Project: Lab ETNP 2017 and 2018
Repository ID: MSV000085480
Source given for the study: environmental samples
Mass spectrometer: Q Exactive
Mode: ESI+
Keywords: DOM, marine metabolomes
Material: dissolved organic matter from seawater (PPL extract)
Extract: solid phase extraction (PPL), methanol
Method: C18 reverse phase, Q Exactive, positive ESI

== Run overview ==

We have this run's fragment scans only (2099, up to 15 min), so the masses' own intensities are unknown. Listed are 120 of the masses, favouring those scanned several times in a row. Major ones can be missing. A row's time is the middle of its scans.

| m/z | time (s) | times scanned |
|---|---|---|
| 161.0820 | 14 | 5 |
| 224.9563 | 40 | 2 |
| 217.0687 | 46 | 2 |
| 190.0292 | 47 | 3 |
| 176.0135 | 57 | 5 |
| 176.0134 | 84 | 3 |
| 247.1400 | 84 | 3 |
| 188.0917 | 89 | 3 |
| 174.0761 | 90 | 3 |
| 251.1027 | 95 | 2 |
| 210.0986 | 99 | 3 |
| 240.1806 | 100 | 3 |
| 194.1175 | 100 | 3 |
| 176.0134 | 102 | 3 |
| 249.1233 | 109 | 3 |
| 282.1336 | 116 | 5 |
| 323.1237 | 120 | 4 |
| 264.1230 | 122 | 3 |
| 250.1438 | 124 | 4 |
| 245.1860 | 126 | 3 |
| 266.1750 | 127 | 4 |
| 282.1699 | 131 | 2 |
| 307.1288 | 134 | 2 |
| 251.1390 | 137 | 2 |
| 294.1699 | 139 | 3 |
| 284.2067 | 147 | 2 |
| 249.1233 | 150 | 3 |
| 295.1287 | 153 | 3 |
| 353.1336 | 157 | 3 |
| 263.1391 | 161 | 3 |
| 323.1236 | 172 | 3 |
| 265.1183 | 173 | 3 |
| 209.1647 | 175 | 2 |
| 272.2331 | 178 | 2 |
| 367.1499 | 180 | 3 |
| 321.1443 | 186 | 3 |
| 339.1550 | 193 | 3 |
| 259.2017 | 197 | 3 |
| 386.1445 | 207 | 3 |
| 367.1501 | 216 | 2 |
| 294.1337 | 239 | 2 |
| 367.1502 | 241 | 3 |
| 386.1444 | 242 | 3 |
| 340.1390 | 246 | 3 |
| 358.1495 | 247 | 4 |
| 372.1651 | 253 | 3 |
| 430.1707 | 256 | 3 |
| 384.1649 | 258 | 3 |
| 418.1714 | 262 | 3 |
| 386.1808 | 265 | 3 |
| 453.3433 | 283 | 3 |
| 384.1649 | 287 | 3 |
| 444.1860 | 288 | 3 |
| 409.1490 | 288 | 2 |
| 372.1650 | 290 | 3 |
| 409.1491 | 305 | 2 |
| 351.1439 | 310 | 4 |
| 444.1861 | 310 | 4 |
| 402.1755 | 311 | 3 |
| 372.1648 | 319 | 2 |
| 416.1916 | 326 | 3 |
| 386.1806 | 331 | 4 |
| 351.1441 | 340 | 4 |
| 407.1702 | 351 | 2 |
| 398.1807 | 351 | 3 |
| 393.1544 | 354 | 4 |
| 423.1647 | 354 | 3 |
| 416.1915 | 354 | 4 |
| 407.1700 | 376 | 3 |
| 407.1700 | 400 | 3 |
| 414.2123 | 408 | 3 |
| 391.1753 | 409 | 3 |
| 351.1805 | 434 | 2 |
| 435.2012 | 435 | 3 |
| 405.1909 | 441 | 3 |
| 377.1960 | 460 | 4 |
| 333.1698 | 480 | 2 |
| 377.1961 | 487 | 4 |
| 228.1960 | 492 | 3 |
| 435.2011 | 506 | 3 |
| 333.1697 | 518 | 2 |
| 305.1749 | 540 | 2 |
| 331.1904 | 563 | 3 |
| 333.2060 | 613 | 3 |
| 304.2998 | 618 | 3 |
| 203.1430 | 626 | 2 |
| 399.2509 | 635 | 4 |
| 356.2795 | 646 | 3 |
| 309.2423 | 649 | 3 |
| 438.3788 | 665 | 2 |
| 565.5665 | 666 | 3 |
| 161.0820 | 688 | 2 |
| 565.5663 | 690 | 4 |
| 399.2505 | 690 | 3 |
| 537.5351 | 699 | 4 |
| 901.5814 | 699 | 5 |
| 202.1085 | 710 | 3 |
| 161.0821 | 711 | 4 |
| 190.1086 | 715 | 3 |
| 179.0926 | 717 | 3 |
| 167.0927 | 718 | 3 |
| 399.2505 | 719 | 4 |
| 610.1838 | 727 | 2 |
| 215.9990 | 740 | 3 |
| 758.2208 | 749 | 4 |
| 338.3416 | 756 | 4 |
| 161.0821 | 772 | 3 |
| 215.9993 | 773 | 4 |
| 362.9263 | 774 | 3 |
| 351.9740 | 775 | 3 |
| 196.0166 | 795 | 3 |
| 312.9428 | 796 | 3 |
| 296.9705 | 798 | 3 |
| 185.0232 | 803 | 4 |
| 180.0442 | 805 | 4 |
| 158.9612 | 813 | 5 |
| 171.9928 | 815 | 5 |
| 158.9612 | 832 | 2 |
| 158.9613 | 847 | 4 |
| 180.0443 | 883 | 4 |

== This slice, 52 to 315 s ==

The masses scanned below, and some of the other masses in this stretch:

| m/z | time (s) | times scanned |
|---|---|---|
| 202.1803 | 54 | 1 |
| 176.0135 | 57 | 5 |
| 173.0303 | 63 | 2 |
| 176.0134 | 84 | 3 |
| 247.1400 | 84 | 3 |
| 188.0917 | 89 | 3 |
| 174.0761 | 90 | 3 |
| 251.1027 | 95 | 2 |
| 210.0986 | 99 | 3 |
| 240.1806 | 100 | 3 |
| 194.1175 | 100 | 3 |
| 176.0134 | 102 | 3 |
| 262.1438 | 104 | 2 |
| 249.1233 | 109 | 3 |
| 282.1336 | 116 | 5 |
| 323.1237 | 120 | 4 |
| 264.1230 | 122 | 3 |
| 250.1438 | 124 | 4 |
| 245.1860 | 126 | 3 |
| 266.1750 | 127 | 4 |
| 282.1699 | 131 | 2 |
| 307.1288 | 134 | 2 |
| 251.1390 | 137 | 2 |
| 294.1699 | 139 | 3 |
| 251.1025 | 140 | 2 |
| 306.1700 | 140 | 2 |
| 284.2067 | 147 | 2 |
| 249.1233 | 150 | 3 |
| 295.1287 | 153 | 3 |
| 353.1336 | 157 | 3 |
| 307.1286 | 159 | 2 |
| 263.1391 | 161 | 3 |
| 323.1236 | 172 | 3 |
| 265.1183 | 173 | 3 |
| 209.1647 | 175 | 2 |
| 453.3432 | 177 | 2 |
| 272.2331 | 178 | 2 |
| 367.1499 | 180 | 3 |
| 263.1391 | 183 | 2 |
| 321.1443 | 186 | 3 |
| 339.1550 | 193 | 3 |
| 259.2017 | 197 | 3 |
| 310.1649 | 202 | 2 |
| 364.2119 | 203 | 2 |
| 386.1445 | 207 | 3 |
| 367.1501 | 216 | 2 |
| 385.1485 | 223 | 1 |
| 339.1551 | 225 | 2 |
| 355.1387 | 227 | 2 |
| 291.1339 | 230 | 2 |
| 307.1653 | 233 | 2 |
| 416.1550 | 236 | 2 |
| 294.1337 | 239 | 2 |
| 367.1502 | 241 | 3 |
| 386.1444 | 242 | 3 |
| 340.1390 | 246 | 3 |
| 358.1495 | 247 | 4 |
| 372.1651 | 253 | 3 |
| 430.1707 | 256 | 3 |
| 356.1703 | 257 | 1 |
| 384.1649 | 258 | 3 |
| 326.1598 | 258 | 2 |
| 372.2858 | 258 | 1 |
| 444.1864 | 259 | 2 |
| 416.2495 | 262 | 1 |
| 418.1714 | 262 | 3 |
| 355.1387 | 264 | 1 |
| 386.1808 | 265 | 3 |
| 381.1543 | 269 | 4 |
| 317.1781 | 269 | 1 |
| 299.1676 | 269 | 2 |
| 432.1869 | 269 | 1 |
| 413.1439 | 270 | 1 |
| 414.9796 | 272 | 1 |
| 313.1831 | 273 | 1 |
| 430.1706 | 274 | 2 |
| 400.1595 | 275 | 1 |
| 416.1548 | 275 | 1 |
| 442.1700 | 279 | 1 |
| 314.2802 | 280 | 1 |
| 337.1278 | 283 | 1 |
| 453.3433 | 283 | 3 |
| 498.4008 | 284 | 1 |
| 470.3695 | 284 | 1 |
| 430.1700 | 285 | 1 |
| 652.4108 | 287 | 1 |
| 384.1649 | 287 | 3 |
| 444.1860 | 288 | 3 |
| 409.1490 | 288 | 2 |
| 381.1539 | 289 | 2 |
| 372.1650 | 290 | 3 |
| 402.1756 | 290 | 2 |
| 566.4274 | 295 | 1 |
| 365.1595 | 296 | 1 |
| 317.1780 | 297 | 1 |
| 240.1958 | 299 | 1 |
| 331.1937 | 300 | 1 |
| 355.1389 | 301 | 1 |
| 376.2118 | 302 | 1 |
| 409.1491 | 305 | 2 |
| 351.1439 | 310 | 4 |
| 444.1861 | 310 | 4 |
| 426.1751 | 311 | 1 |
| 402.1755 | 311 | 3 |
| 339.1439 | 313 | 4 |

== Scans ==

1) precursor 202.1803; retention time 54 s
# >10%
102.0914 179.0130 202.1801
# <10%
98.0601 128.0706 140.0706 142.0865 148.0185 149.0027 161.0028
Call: C11H24NO2+; most likely C11H23NO2 as [M+H]+. No structure assigned.
Assigned peaks:
- 98.0601 C5H8NO+
- 102.0914 C5H12NO+ loss of C6H12O
- 202.1801 precursor

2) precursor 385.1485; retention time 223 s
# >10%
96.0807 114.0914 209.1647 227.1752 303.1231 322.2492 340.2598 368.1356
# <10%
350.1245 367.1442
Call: Probably not a sample metabolite as such: calcium adduct ion, CaC12H29N2O9+.

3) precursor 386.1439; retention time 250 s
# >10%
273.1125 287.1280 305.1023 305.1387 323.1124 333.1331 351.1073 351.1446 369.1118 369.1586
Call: Ion formula C17H24NO9+; adduct and structure open.
Assigned peaks:
- 273.1125 C16H17O4+
- 305.1023 C16H17O6+
- 323.1124 C16H19O7+ loss of CH5NO2
- 351.1073 C17H19O8+ loss of H2O + NH3

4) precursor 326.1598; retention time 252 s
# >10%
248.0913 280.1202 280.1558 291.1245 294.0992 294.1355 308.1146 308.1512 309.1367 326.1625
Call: No annotation.

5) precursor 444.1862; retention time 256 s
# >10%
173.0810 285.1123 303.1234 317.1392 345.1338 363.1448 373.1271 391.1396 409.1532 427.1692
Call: C20H30NO10+; most likely C20H26O10 as [M+NH4]+. No structure assigned.
Assigned peaks:
- 173.0810 C8H13O4+
- 285.1123 C17H17O4+
- 303.1234 C17H19O5+
- 317.1392 C18H21O5+
- 345.1338 C19H21O6+
- 363.1448 C19H23O7+
- 373.1271 C20H21O7+
- 391.1396 C20H23O8+ loss of 2 H2O + NH3

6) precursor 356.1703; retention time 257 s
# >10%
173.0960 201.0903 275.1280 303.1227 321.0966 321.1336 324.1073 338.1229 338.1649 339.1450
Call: Best ion formula, uncertain: C17H26NO7+. This ion alone may not settle the call.
Assigned peaks:
- 173.0960 C12H13O+ loss of C5H13NO6
- 275.1280 C16H19O4+
- 303.1227 C17H19O5+ loss of 2 H2O + NH3
- 321.1336 C17H21O6+ loss of H2O + NH3
- 339.1450 C17H23O7+ loss of NH3

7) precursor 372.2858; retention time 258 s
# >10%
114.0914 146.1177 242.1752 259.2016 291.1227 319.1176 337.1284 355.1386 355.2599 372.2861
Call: C19H38N3O4+; most likely C19H37N3O4 as [M+H]+. No structure assigned.

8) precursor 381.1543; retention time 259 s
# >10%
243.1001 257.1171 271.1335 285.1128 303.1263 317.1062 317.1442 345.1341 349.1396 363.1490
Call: Ion formula C19H25O8+; adduct and structure open. A better scan would help confirm this.

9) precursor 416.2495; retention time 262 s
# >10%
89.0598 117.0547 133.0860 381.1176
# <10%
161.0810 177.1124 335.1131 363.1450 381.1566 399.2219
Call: Elutes with scan 7, and the two masses fit one molecule, C19H37N3O4, as [M+H]+ there and [M+2Na-H]+ here. From this scan alone: Tentatively COC(=O)COCCOCCOCCOCCOCCOCCOCCO or a related isomer (C17H34O10, [M+NH4]+). Class: Carboxylic acids and derivatives.
Ranked candidates for C17H34O10 [M+NH4]+:
- COC(=O)COCCOCCOCCOCCOCCOCCOCCO, p=0.38
- not listed, p=0.62
Assigned peaks:
- 89.0598 C4H9O2+
- 117.0547 C5H9O3+
- 133.0860 C6H13O3+
- 161.0810 C7H13O4+
- 177.1124 C8H17O4+
- 399.2219 C17H35O10+ loss of NH3

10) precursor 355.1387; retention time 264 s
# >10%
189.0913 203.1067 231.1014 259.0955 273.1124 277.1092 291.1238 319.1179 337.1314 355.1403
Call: C17H23O8+; most likely C17H22O8 as [M+H]+. No structure assigned.
Assigned peaks:
- 189.0913 C12H13O2+ loss of C5H10O6
- 203.1067 C13H15O2+ loss of C4H8O6
- 231.1014 C14H15O3+ loss of C3H8O5
- 273.1124 C16H17O4+
- 319.1179 C17H19O6+ loss of 2 H2O
- 355.1403 precursor

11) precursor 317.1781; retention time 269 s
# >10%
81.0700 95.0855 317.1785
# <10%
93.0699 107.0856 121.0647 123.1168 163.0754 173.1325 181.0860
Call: Formula candidates: C16H29O4S+ 0.55. If right, neutral C16H28O4S, [M+H]+. Assuming C16H29O4S+: assigned product ions: 181.0860 C10H13O3+, 173.1325 C13H17+, 163.0754 C10H11O2+, 123.1168 C9H15+, 121.0647 C8H9O+, 107.0856 C8H11+, 95.0855 C7H11+, 93.0699 C7H9+, 81.0700 C6H9+.

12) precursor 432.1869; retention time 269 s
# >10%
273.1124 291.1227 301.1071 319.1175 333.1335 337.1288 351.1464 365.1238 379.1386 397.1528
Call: C19H30NO10+; most likely C19H26O10 as [M+NH4]+. No structure assigned.
Assigned peaks:
- 273.1124 C16H17O4+
- 291.1227 C16H19O5+
- 301.1071 C17H17O5+
- 319.1175 C17H19O6+
- 333.1335 C18H21O6+
- 337.1288 C17H21O7+
- 365.1238 C18H21O8+
- 379.1386 C19H23O8+ loss of 2 H2O + NH3

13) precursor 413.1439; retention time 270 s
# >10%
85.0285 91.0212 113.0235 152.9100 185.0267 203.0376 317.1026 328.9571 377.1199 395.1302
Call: C19H25O10+; most likely C19H24O10 as [M+H]+. No structure assigned.

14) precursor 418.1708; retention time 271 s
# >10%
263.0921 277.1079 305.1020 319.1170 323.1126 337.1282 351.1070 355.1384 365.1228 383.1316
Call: C18H28NO10+; most likely C18H24O10 as [M+NH4]+. No structure assigned.
Assigned peaks:
- 277.1079 C15H17O5+
- 305.1020 C16H17O6+
- 319.1170 C17H19O6+
- 323.1126 C16H19O7+
- 337.1282 C17H21O7+
- 351.1070 C17H19O8+
- 355.1384 C17H23O8+ loss of CH5NO2
- 365.1228 C18H21O8+ loss of 2 H2O + NH3

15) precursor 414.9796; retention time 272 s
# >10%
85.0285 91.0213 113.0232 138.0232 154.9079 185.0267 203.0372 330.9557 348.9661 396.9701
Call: Mass differences fit H2O to 396.9701. Fragments with one fitting formula: 113.0232 C5H5O3+, 85.0285 C4H5O2+.

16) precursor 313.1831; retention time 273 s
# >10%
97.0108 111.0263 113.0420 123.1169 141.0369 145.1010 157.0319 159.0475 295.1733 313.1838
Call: Best ion formula, uncertain: C17H29O3S+. A better scan would help confirm this.
Assigned peaks:
- 97.0108 C5H5S+
- 111.0263 C6H7S+
- 113.0420 C6H9S+
- 123.1169 C9H15+ loss of C8H14O3S
- 141.0369 C7H9OS+ loss of C10H20O2
- 145.1010 C11H13+
- 157.0319 C7H9O2S+ loss of C10H20O
- 159.0475 C7H11O2S+ loss of C10H18O
- 295.1733 C17H27O2S+ loss of H2O
- 313.1838 precursor

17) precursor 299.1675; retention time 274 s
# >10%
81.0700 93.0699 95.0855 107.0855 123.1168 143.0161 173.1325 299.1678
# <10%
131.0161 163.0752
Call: Best ion formula, uncertain: C16H27O3S+.
Assigned peaks:
- 81.0700 C6H9+
- 93.0699 C7H9+
- 95.0855 C7H11+
- 107.0855 C8H11+ loss of C8H16O3S
- 123.1168 C9H15+ loss of C7H12O3S
- 131.0161 C5H7O2S+ loss of C11H20O
- 143.0161 C6H7O2S+ loss of C10H20O
- 163.0752 C10H11O2+
- 173.1325 C13H17+
- 299.1678 precursor

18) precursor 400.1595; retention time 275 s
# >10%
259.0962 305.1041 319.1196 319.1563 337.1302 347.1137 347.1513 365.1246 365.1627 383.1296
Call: Ion formula C18H26NO9+; adduct and structure open. A better scan would help confirm this.

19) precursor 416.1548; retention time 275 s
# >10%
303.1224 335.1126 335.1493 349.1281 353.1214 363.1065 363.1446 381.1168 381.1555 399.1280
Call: C18H26NO10+; most likely C18H22O10 as [M+NH4]+. No structure assigned.
Assigned peaks:
- 303.1224 C17H19O5+
- 335.1126 C17H19O7+
- 363.1065 C18H19O8+ loss of 2 H2O + NH3
- 381.1168 C18H21O9+ loss of H2O + NH3
- 399.1280 C18H23O10+ loss of NH3

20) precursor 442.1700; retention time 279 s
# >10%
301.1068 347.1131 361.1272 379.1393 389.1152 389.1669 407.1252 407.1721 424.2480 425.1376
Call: Ion formula C20H28NO10+; adduct and structure open.
Assigned peaks:
- 301.1068 C17H17O5+
- 347.1131 C18H19O7+
- 361.1272 C19H21O7+
- 379.1393 C19H23O8+ loss of CH5NO2
- 389.1669 C17H27NO9+•

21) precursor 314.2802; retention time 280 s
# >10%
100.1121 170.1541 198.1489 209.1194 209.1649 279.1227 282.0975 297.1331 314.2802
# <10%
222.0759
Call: C17H36N3O2+; most likely C17H35N3O2 as [M+H]+. No structure assigned.

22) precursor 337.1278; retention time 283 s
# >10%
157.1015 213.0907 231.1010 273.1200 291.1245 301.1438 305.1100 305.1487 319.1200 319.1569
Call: Ion formula C17H21O7+; adduct and structure open.
Assigned peaks:
- 157.1015 C12H13+ loss of C5H8O7
- 213.0907 C14H13O2+ loss of C3H8O5
- 231.1010 C14H15O3+ loss of C3H6O4

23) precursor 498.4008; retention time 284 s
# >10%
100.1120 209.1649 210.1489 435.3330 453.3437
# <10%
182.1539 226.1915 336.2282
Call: Mass differences fit C2H7N to 453.3437. Fragments with one fitting formula: 100.1120 C6H14N+.

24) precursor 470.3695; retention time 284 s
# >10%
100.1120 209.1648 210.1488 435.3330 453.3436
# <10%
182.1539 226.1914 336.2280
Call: [M+NH4]+ of C24H44N4O4; best candidate, uncertain: O=C1CCCCC(=O)NCCCCCCNC(=O)CCCCC(=O)NCCCCCCN1. Class: Lactams.
Ranked candidates for C24H44N4O4 [M+NH4]+:
- O=C1CCCCC(=O)NCCCCCCNC(=O)CCCCC(=O)NCCCCCCN1, p=0.68
- not listed, p=0.32
Assigned peaks:
- 100.1120 C6H14N+
- 182.1539 C11H20NO+
- 209.1648 C12H21N2O+
- 210.1488 C12H20NO2+
- 226.1914 C12H24N3O+
- 435.3330 C24H43N4O3+ loss of H2O + NH3
- 453.3436 C24H45N4O4+ loss of NH3

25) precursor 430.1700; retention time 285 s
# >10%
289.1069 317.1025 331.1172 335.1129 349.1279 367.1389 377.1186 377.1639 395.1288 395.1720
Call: C19H28NO10+; most likely C19H24O10 as [M+NH4]+. No structure assigned.
Assigned peaks:
- 289.1069 C16H17O5+
- 317.1025 C17H17O6+
- 331.1172 C18H19O6+
- 335.1129 C17H19O7+
- 349.1279 C18H21O7+
- 367.1389 C18H23O8+ loss of CH5NO2

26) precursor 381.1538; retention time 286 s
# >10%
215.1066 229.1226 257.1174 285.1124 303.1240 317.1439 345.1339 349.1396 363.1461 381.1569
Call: Mass differences fit 2 H2O to 345.1339.

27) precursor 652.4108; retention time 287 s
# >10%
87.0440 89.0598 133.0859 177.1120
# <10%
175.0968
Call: Likely HO-PEG14-OH, OCCOCCOCCOCCOCCOCCOCCOCCOCCOCCOCCOCCOCCOCCO (C28H58O15, [M+NH4]+). Class: Organooxygen compounds.
Ranked candidates for C28H58O15 [M+NH4]+:
- HO-PEG14-OH, OCCOCCOCCOCCOCCOCCOCCOCCOCCOCCOCCOCCOCCOCCO, p=0.85
- not listed, p=0.15
Assigned peaks:
- 87.0440 C4H7O2+
- 89.0598 C4H9O2+ (piece *CCOCCO)
- 133.0859 C6H13O3+ (piece *CCOCCOCCO)
- 175.0968 C8H15O4+
- 177.1120 C8H17O4+ (piece *CCOCCOCCOCCO)

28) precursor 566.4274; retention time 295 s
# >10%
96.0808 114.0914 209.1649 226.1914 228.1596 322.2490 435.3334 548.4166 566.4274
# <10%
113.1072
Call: [M+H]+ of C30H55N5O5; best candidate, uncertain: O=C1CCCCCNC(=O)CCCCCNC(=O)CCCCCNC(=O)CCCCCNC(=O)CCCCCN1.
Ranked candidates for C30H55N5O5 [M+H]+:
- O=C1CCCCCNC(=O)CCCCCNC(=O)CCCCCNC(=O)CCCCCNC(=O)CCCCCN1, p=0.58
- not listed, p=0.42
Assigned peaks:
- 96.0808 C6H10N+
- 113.1072 C6H13N2+
- 114.0914 C6H12NO+
- 209.1649 C12H21N2O+
- 226.1914 C12H24N3O+
- 228.1596 C12H22NO3+
- 322.2490 C18H32N3O2+
- 435.3334 C24H43N4O3+ loss of C6H13NO2
- 548.4166 C30H54N5O4+ loss of H2O
- 566.4274 precursor

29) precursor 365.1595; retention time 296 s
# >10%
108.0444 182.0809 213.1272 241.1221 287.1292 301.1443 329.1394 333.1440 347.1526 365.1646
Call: Mass differences fit 2 H2O to 329.1394, CH2O2 + H2O to 301.1443. Fragments with one fitting formula: 108.0444 C6H6NO+.

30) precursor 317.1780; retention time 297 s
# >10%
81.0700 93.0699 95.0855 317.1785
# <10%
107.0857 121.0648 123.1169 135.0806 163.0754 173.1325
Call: Formula candidates: C16H29O4S+ 0.69. If right, neutral C16H28O4S, [M+H]+. Assuming C16H29O4S+: fragment formulas: 173.1325 C13H17+, 163.0754 C10H11O2+, 135.0806 C9H11O+, 123.1169 C9H15+, 121.0648 C8H9O+, 107.0857 C8H11+, 95.0855 C7H11+, 93.0699 C7H9+, 81.0700 C6H9+.

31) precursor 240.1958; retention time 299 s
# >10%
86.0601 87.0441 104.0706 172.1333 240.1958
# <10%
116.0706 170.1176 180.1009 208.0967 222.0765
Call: C14H26NO2+; most likely C14H25NO2 as [M+H]+. No structure assigned.
Ranked candidates for C14H25NO2 [M+H]+:
- CC(C)=CCN(CC=C(C)C)CCCC(=O)O (in silico), p=0.11
- not listed, p=0.89
Assigned peaks:
- 86.0601 C4H8NO+ loss of C10H18O
- 87.0441 C4H7O2+ loss of C10H19N
- 104.0706 C4H10NO2+ loss of C10H16
- 116.0706 C5H10NO2+ loss of C9H16
- 170.1176 C9H16NO2+ loss of C5H10
- 172.1333 C9H18NO2+ loss of C5H8
- 240.1958 precursor

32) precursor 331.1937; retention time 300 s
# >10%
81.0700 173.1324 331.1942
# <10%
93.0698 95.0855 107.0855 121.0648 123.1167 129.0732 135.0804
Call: Formula candidates: C17H31O4S+ 0.66. If right, neutral C17H30O4S, [M+H]+. Assuming C17H31O4S+: peaks explained: 173.1324 C13H17+, 135.0804 C9H11O+, 129.0732 C7H13S+, 123.1167 C9H15+, 121.0648 C8H9O+, 107.0855 C8H11+, 95.0855 C7H11+, 93.0698 C7H9+, 81.0700 C6H9+.

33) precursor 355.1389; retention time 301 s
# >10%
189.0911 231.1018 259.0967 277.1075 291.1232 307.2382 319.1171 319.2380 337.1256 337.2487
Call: C17H23O8+; most likely C17H22O8 as [M+H]+. No structure assigned.
Assigned peaks:
- 189.0911 C12H13O2+ loss of C5H10O6
- 231.1018 C14H15O3+ loss of C3H8O5
- 259.0967 C15H15O4+
- 277.1075 C15H17O5+ loss of C2H6O3
- 291.1232 C16H19O5+ loss of CH2O2 + H2O
- 319.1171 C17H19O6+ loss of 2 H2O

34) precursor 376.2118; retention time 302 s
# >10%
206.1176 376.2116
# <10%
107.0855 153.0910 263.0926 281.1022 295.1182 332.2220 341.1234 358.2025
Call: C21H30NO5+; most likely C21H29NO5 as [M+H]+. No structure assigned.
Assigned peaks:
- 107.0855 C8H11+
- 153.0910 C9H13O2+
- 206.1176 C12H16NO2+ loss of C9H14O3
- 332.2220 C20H30NO3+ loss of CO2
- 358.2025 C21H28NO4+ loss of H2O
- 376.2116 precursor

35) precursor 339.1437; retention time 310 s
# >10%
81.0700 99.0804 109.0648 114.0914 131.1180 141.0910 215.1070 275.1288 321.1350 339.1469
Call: C17H23O7+; most likely C17H22O7 as [M+H]+. No structure assigned.
Assigned peaks:
- 81.0700 C6H9+
- 99.0804 C6H11O+
- 109.0648 C7H9O+
- 141.0910 C8H13O2+ loss of C9H10O5
- 215.1070 C14H15O2+ loss of C3H8O5
- 275.1288 C16H19O4+ loss of CH2O2 + H2O
- 339.1469 precursor

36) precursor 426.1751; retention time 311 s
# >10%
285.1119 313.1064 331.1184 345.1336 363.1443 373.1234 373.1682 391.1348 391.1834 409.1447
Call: Ion formula C20H28NO9+; adduct and structure open.
Assigned peaks:
- 285.1119 C17H17O4+
- 313.1064 C18H17O5+
- 331.1184 C18H19O6+
- 345.1336 C19H21O6+
- 363.1443 C19H23O7+ loss of CH5NO2

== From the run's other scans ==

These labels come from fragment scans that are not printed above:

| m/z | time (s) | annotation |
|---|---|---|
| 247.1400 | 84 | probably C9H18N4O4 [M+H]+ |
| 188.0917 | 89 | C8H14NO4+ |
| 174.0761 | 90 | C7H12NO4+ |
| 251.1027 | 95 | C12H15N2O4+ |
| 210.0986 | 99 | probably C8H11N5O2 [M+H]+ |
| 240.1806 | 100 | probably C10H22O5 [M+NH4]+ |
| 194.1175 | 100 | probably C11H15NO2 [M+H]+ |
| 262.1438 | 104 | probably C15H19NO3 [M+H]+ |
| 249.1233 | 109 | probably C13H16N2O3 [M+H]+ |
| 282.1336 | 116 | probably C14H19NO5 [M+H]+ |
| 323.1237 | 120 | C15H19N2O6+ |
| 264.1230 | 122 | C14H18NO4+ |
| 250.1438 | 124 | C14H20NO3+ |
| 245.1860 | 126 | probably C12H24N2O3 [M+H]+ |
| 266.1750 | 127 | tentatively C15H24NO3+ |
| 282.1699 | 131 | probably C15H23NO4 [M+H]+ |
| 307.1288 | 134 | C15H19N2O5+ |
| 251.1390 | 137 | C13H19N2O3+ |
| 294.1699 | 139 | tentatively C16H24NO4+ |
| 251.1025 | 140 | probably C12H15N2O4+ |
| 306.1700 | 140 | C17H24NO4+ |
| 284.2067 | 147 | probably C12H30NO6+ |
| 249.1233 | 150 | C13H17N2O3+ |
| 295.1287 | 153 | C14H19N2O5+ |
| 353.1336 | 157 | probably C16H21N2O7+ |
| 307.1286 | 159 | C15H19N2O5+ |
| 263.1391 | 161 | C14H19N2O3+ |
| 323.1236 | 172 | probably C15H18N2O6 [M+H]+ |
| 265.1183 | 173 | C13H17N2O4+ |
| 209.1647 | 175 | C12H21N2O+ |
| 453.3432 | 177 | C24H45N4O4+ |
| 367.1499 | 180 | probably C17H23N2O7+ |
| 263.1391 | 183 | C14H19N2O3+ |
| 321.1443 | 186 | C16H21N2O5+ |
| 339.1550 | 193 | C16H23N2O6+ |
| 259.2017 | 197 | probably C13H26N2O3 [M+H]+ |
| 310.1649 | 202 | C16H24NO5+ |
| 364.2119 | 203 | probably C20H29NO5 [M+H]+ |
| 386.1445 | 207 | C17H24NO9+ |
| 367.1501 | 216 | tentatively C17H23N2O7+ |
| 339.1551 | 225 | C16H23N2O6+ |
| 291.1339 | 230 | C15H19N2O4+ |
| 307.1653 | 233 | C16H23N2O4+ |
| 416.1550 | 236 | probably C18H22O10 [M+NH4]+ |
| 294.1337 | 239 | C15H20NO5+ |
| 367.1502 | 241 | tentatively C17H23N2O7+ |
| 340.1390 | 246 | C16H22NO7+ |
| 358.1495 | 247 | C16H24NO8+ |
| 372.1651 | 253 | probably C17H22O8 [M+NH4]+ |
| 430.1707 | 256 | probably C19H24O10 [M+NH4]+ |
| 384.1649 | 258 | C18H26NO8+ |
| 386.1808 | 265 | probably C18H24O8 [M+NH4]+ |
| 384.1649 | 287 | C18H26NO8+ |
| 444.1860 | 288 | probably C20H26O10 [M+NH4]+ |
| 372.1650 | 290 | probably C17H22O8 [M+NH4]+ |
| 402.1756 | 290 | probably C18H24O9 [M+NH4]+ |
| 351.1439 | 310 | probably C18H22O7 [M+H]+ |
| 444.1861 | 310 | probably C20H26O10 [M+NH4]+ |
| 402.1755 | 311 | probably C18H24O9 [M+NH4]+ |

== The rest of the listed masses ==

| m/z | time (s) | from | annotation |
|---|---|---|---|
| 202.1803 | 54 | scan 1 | probably C11H23NO2 [M+H]+ |
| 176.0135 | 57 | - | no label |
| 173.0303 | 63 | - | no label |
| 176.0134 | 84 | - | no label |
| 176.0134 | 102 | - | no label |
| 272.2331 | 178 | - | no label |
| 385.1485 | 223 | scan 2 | probably a calcium adduct ion |
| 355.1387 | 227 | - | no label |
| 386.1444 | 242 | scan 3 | C17H24NO9+ |
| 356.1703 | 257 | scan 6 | tentatively C17H26NO7+ |
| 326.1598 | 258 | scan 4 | no label |
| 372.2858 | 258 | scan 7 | probably C19H37N3O4 [M+H]+ |
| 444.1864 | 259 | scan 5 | probably C20H26O10 [M+NH4]+ |
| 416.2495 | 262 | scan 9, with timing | tentatively COC(=O)COCCOCCOCCOCCOCCOCCOCCO or an isomer, C17H34O10 [M+NH4]+, usually a lab contaminant, though it may just be [M+2Na-H]+ of the molecule that gives 372.2858 (C19H37N3O4) |
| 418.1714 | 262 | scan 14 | probably C18H24O10 [M+NH4]+ |
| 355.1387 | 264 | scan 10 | probably C17H22O8 [M+H]+ |
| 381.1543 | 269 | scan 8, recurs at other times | probably C19H25O8+ (perhaps background, or a peak's tail) |
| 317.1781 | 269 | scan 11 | no label |
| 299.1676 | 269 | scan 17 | tentatively C16H27O3S+ |
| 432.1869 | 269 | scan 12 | probably C19H26O10 [M+NH4]+ |
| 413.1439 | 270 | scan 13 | probably C19H24O10 [M+H]+ |
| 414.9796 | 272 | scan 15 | no label |
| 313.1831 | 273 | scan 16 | tentatively C17H29O3S+ |
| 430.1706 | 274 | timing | probably [M+NH4]+ of the molecule that gives 413.1439 (C19H24O10) |
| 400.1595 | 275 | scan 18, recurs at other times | probably C18H26NO9+ (perhaps background, or a peak's tail) |
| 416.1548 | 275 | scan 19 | probably C18H22O10 [M+NH4]+ |
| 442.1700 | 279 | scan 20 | C20H28NO10+ |
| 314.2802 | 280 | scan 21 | probably C17H35N3O2 [M+H]+ |
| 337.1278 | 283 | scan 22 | C17H21O7+ |
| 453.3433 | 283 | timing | probably [M+H]+ of the molecule that gives 470.3695 (tentatively O=C1CCCCC(=O)NCCCCCCNC(=O)CCCCC(=O)NCCCCCCN1), usually a lab contaminant |
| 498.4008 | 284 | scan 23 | no label |
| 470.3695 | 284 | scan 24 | tentatively O=C1CCCCC(=O)NCCCCCCNC(=O)CCCCC(=O)NCCCCCCN1, C24H44N4O4 [M+NH4]+, usually a lab contaminant |
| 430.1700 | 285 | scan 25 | probably C19H24O10 [M+NH4]+ |
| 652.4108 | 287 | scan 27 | likely HO-PEG14-OH, C28H58O15 [M+NH4]+, usually a lab contaminant |
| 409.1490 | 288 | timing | probably [M+H-H2O]+ of the molecule that gives 444.1860 (C20H26O10) |
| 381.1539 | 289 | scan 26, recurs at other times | no label (perhaps background, or a peak's tail) |
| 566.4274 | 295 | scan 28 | tentatively O=C1CCCCCNC(=O)CCCCCNC(=O)CCCCCNC(=O)CCCCCNC(=O)CCCCCN1, C30H55N5O5 [M+H]+, usually a lab contaminant |
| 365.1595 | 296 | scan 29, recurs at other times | no label (perhaps background, or a peak's tail) |
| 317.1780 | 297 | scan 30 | no label |
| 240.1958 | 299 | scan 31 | probably C14H25NO2 [M+H]+ |
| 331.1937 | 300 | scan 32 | no label |
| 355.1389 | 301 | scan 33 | probably C17H22O8 [M+H]+ |
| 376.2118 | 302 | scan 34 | probably C21H29NO5 [M+H]+ |
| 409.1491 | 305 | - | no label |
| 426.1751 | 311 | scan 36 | C20H28NO9+ |
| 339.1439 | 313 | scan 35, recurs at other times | probably C17H22O7 [M+H]+ (perhaps background, or a peak's tail) |

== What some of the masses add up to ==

- At 270 s, 2 masses probably come from one molecule, C19H24O10: 413.1439 [M+H]+ and 430.1706 [M+NH4]+.
- At 284 s, 2 masses probably come from one molecule, tentatively O=C1CCCCC(=O)NCCCCCCNC(=O)CCCCC(=O)NCCCCCCN1 (C24H44N4O4), usually a lab contaminant: 470.3695 [M+NH4]+ and 453.3433 [M+H]+.
- At 288 s, 2 masses probably come from one molecule, C20H26O10: 444.1860 [M+NH4]+ and 409.1490 [M+H-H2O]+.